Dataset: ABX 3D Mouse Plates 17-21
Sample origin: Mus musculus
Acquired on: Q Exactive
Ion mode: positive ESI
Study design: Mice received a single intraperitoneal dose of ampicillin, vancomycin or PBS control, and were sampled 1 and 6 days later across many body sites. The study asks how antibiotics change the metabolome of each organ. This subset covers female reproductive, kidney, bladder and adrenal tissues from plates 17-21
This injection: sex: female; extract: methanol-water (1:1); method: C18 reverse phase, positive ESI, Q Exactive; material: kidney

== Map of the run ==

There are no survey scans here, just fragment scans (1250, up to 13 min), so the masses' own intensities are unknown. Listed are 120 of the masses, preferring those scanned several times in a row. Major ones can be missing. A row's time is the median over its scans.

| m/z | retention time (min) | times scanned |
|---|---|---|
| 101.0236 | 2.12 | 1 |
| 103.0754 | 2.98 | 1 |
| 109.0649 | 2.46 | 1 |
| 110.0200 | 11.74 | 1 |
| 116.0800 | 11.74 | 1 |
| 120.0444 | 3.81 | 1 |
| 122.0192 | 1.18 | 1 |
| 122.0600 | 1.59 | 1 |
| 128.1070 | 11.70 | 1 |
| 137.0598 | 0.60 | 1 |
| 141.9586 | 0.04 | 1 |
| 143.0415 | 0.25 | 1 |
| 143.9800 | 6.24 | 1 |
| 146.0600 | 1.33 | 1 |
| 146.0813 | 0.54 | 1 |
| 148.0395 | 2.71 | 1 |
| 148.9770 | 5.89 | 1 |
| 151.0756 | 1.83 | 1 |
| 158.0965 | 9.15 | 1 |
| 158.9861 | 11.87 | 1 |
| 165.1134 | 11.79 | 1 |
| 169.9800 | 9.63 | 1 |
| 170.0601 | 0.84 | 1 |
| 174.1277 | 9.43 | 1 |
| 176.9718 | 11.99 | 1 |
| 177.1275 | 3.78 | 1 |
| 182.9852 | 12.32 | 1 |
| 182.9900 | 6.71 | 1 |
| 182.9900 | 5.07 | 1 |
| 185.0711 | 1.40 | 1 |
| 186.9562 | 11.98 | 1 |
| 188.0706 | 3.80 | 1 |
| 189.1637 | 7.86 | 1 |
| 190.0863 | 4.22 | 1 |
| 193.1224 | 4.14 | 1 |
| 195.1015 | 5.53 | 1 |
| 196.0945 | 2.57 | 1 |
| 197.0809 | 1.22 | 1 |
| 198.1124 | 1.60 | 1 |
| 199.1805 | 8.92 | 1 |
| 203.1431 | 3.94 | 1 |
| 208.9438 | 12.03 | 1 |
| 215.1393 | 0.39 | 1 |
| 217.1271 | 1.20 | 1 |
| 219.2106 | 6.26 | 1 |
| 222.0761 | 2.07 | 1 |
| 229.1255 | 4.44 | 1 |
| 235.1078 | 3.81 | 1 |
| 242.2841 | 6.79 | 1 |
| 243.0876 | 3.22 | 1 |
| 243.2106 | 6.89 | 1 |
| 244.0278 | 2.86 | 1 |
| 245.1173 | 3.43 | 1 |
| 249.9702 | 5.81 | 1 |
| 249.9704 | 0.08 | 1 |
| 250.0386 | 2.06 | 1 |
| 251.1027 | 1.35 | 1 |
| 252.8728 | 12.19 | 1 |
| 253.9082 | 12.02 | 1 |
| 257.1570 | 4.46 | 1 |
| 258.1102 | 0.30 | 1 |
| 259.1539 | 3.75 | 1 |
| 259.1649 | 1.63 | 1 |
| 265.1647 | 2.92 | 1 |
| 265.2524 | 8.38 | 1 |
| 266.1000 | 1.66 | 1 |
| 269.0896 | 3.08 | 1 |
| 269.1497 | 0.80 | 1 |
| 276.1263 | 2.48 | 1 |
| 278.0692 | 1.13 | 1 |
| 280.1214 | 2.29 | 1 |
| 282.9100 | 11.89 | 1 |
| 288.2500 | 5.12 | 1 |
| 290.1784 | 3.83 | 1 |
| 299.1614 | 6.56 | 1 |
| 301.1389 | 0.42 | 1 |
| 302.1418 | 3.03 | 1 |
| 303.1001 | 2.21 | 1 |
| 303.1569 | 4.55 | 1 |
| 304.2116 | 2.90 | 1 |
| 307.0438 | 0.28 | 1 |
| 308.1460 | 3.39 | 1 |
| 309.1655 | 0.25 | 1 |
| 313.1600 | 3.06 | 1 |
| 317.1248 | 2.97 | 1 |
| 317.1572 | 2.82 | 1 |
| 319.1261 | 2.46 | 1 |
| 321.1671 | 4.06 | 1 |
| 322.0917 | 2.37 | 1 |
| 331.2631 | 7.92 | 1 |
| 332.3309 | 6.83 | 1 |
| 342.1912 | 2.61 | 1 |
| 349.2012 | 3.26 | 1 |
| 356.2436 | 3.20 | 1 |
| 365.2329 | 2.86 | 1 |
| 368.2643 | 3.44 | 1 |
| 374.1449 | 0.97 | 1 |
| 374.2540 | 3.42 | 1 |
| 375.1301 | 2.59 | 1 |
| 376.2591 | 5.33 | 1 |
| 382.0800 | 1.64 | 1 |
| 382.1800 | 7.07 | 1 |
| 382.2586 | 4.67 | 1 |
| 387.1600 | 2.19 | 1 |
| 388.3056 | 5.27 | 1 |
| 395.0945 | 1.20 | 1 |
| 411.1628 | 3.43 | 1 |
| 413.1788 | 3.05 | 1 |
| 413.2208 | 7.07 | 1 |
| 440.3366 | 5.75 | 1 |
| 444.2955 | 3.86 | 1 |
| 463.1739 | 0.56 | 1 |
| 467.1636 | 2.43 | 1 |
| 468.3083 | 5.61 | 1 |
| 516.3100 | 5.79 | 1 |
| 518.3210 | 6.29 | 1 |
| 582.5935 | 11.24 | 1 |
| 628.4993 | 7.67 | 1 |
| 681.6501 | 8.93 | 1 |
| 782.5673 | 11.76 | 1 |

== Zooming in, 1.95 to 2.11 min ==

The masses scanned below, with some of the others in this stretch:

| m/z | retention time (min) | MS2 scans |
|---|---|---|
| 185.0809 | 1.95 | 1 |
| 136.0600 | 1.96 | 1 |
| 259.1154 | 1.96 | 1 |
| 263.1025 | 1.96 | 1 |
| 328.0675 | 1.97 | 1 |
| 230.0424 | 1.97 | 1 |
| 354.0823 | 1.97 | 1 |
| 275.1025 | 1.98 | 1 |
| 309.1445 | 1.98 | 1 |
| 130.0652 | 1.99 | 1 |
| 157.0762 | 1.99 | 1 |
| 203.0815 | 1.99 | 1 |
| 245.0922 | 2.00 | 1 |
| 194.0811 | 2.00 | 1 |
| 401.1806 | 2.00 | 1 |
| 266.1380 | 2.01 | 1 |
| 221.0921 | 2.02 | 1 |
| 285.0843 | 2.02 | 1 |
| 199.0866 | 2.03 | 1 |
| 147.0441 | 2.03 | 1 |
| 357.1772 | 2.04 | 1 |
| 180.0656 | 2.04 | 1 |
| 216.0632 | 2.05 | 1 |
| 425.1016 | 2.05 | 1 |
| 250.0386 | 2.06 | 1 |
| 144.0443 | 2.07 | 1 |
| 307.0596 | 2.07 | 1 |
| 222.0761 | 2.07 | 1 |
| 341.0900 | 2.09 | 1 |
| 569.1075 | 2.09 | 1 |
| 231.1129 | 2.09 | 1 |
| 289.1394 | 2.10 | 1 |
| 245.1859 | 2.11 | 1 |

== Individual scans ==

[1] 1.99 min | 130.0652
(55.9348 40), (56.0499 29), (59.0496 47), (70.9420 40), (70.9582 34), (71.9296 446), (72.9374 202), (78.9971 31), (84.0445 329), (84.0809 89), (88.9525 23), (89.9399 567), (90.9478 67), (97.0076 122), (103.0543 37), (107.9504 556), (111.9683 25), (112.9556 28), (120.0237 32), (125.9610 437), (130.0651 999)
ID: Ion formula probably C9H8N+. Some main peaks are unassigned, so the spectrum may be mixed.

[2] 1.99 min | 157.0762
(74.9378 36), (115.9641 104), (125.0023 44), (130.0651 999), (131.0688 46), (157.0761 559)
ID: Ion formula C10H9N2+; adduct and structure open.

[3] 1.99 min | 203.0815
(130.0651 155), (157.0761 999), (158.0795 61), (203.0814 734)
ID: Assigned product ions: 157.0761 C10H9N2+, 130.0651 C9H8N+. Ion formula C11H11N2O2+; adduct and structure open.

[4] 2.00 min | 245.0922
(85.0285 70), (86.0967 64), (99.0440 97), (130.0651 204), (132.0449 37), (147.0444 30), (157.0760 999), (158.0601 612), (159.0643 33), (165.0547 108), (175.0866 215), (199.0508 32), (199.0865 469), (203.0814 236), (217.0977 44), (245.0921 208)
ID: Assigned product ions: 158.0601 C10H8NO+, 157.0760 C10H9N2+. Ion formula C13H13N2O3+; adduct and structure open.

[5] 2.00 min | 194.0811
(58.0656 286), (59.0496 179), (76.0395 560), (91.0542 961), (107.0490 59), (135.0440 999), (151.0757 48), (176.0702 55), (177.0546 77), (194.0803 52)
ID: Assigned product ions: 135.0440 C8H7O2+, 91.0542 C7H7+, 76.0395 C2H6NO2+. Likely Phenylacetylglycine, O=C(O)CNC(=O)Cc1ccccc1 (C10H11NO3, [M+H]+). Likely class: Carboxylic acids and derivatives.
Possible structures for C10H11NO3 [M+H]+ (probability): Phenylacetylglycine, O=C(O)CNC(=O)Cc1ccccc1, p=0.89 | something else, p=0.11

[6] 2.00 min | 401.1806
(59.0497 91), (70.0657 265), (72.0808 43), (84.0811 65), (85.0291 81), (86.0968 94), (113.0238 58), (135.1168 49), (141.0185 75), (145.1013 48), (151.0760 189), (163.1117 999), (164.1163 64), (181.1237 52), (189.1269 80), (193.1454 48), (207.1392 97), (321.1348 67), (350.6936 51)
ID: Fragments with one fitting formula: 163.1117 C11H15O+, 151.0760 C9H11O2+, 86.0968 C5H12N+, 70.0657 C4H8N+, 59.0497 C3H7O+. Possible markers: 70.0657 (proline immonium).

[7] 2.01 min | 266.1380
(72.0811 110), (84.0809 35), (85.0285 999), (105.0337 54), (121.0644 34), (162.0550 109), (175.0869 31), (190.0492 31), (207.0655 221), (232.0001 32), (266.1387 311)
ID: Fragments: 207.0655 C11H11O4+, 85.0285 C4H5O2+, 72.0811 C4H10N+. Ion formula C14H20NO4+; adduct and structure open.

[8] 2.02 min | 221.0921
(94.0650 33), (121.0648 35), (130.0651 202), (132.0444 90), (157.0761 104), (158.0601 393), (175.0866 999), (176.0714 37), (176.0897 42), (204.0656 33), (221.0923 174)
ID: Assigned product ions: 175.0866 C10H11N2O+, 158.0601 C10H8NO+, 157.0761 C10H9N2+, 132.0444 C8H6NO+, 130.0651 C9H8N+. Ion formula C11H13N2O3+; adduct and structure open.

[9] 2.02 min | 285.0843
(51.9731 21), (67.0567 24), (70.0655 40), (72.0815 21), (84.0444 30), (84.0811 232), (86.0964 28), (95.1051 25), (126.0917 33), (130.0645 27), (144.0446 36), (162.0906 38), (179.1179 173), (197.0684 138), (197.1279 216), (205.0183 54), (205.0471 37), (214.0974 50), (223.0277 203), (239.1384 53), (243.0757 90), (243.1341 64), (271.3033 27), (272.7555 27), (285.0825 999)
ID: Fragments with one fitting formula: 126.0917 C7H12NO+, 86.0964 C5H12N+, 84.0811 C5H10N+, 84.0444 C4H6NO+, 70.0655 C4H8N+. Possible markers: 84.0811 (lysine or pipecolate immonium), 70.0655 (proline immonium).

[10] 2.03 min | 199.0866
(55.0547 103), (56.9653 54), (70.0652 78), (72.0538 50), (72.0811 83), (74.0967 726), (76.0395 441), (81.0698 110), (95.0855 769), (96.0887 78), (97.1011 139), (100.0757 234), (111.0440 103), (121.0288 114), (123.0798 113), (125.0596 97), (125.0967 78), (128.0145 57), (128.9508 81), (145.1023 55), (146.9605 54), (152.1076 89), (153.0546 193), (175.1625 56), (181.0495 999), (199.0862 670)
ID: Ion formula probably C12H11N2O+. Some main peaks are unassigned, so the spectrum may be mixed.

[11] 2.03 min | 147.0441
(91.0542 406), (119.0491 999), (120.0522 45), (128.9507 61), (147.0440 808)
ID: Assigned ions: 119.0491 C8H7O+, 91.0542 C7H7+. Ion formula C9H7O2+; adduct and structure open.

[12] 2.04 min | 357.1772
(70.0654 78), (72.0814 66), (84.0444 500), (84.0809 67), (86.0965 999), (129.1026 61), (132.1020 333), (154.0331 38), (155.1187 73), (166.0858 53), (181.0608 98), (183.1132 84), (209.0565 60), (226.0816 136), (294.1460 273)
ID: Fragment formulas: 294.1460 C14H20N3O4+, 226.0816 C9H12N3O4+, 181.0608 C8H9N2O3+, 132.1020 C6H14NO2+, 86.0965 C5H12N+, 84.0444 C4H6NO+. Likely formula C15H24N4O6 ([M+H]+, ion C15H25N4O6+).

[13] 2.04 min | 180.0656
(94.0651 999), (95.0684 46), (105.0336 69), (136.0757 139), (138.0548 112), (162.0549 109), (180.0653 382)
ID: Losses: C2H2O (ketene) to 138.0548, CO2 (carbon dioxide) to 136.0757. C9H9NO3, seen as [M+H]+. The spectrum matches 4-Acetamidobenzoic acid, CC(=O)Nc1ccc(C(=O)O)cc1 (MSI level 2).

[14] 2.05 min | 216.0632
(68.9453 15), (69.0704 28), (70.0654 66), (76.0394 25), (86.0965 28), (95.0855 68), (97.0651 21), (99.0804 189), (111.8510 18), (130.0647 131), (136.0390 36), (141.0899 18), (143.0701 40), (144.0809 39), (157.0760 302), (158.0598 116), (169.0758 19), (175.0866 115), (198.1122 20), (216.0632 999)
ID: Elutes with scan 5, and together they fit one molecule, C10H11NO3, as [M+H]+ there and [M+Na]+ here. So this ion is probably C10H11NNaO3+.

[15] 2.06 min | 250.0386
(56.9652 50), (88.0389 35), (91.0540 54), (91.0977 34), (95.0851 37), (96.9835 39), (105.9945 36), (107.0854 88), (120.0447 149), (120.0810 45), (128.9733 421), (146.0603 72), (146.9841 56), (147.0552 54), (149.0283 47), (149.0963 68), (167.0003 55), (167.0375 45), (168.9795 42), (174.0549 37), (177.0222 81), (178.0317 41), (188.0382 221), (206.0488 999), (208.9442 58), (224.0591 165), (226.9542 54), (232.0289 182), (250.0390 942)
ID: Likely calcium adduct ion: CaC10H12NO4+.

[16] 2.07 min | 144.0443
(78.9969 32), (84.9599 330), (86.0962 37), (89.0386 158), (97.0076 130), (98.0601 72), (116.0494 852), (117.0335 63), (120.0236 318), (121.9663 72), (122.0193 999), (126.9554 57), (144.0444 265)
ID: Peaks explained: 116.0494 C8H6N+, 89.0386 C7H5+. Ion formula C9H6NO+; adduct and structure open.

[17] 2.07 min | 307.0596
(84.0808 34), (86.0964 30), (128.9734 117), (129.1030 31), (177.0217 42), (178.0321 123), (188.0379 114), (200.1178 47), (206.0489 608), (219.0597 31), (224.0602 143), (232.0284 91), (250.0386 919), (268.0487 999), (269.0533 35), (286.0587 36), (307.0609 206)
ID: Likely calcium adduct ion: CaC12H15N2O5+.

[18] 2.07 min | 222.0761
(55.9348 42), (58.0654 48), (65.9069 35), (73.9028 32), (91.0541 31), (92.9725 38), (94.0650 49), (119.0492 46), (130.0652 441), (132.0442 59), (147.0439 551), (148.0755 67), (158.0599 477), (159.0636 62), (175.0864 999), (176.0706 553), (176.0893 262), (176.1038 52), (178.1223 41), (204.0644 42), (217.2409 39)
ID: Peaks explained: 176.0706 C10H10NO2+, 158.0599 C10H8NO+, 147.0439 C9H7O2+. Ion formula probably C11H12NO4+.

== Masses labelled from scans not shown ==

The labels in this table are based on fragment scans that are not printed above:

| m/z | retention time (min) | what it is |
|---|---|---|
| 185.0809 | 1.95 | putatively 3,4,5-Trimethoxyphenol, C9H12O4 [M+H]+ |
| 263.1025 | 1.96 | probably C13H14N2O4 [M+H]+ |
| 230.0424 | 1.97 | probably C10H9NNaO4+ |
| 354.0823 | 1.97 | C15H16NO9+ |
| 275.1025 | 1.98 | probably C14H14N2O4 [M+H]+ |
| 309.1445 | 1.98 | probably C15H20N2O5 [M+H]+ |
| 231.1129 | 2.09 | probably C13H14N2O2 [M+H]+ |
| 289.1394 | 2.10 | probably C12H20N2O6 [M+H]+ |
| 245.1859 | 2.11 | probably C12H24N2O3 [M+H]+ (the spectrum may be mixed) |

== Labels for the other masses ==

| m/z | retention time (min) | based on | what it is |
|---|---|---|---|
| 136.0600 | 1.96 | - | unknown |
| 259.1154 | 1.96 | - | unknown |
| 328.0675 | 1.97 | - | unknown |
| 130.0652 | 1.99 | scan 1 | tentatively C9H8N+ (the spectrum may be mixed) |
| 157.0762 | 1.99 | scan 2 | C10H9N2+ |
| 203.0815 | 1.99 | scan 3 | C11H11N2O2+ |
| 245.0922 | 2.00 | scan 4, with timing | probably [M+H-H2O]+ of the molecule that gives 263.1025 (C13H14N2O4) |
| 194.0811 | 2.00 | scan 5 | likely Phenylacetylglycine, C10H11NO3 [M+H]+ |
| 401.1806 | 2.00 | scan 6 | unknown |
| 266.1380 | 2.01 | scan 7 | C14H20NO4+ |
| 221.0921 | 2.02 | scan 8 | C11H13N2O3+ |
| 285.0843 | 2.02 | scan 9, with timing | probably [M+Na]+ of the molecule that gives 263.1025 (C13H14N2O4) |
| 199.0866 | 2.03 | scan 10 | tentatively C12H11N2O+ (the spectrum may be mixed) |
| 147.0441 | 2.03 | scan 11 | C9H7O2+ |
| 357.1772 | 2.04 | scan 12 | probably C15H24N4O6 [M+H]+ |
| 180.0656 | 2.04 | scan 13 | putatively 4-Acetamidobenzoic acid, C9H9NO3 [M+H]+ |
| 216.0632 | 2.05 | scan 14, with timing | probably [M+Na]+ of the molecule that gives 194.0811 (likely Phenylacetylglycine) |
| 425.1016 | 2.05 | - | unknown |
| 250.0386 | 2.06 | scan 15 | probably a calcium adduct ion |
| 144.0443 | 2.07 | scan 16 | probably C9H6NO+ |
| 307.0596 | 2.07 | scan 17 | probably a calcium adduct ion |
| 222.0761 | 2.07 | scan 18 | tentatively C11H12NO4+ |
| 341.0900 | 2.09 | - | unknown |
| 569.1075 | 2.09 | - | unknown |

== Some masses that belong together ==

- At 1.96 min, 3 masses probably come from one molecule, C13H14N2O4: 263.1025 [M+H]+, 285.0843 [M+Na]+ and 245.0922 [M+H-H2O]+.
- At 2.00 min, 2 masses probably come from one molecule, likely Phenylacetylglycine (C10H11NO3): 194.0811 [M+H]+ and 216.0632 [M+Na]+.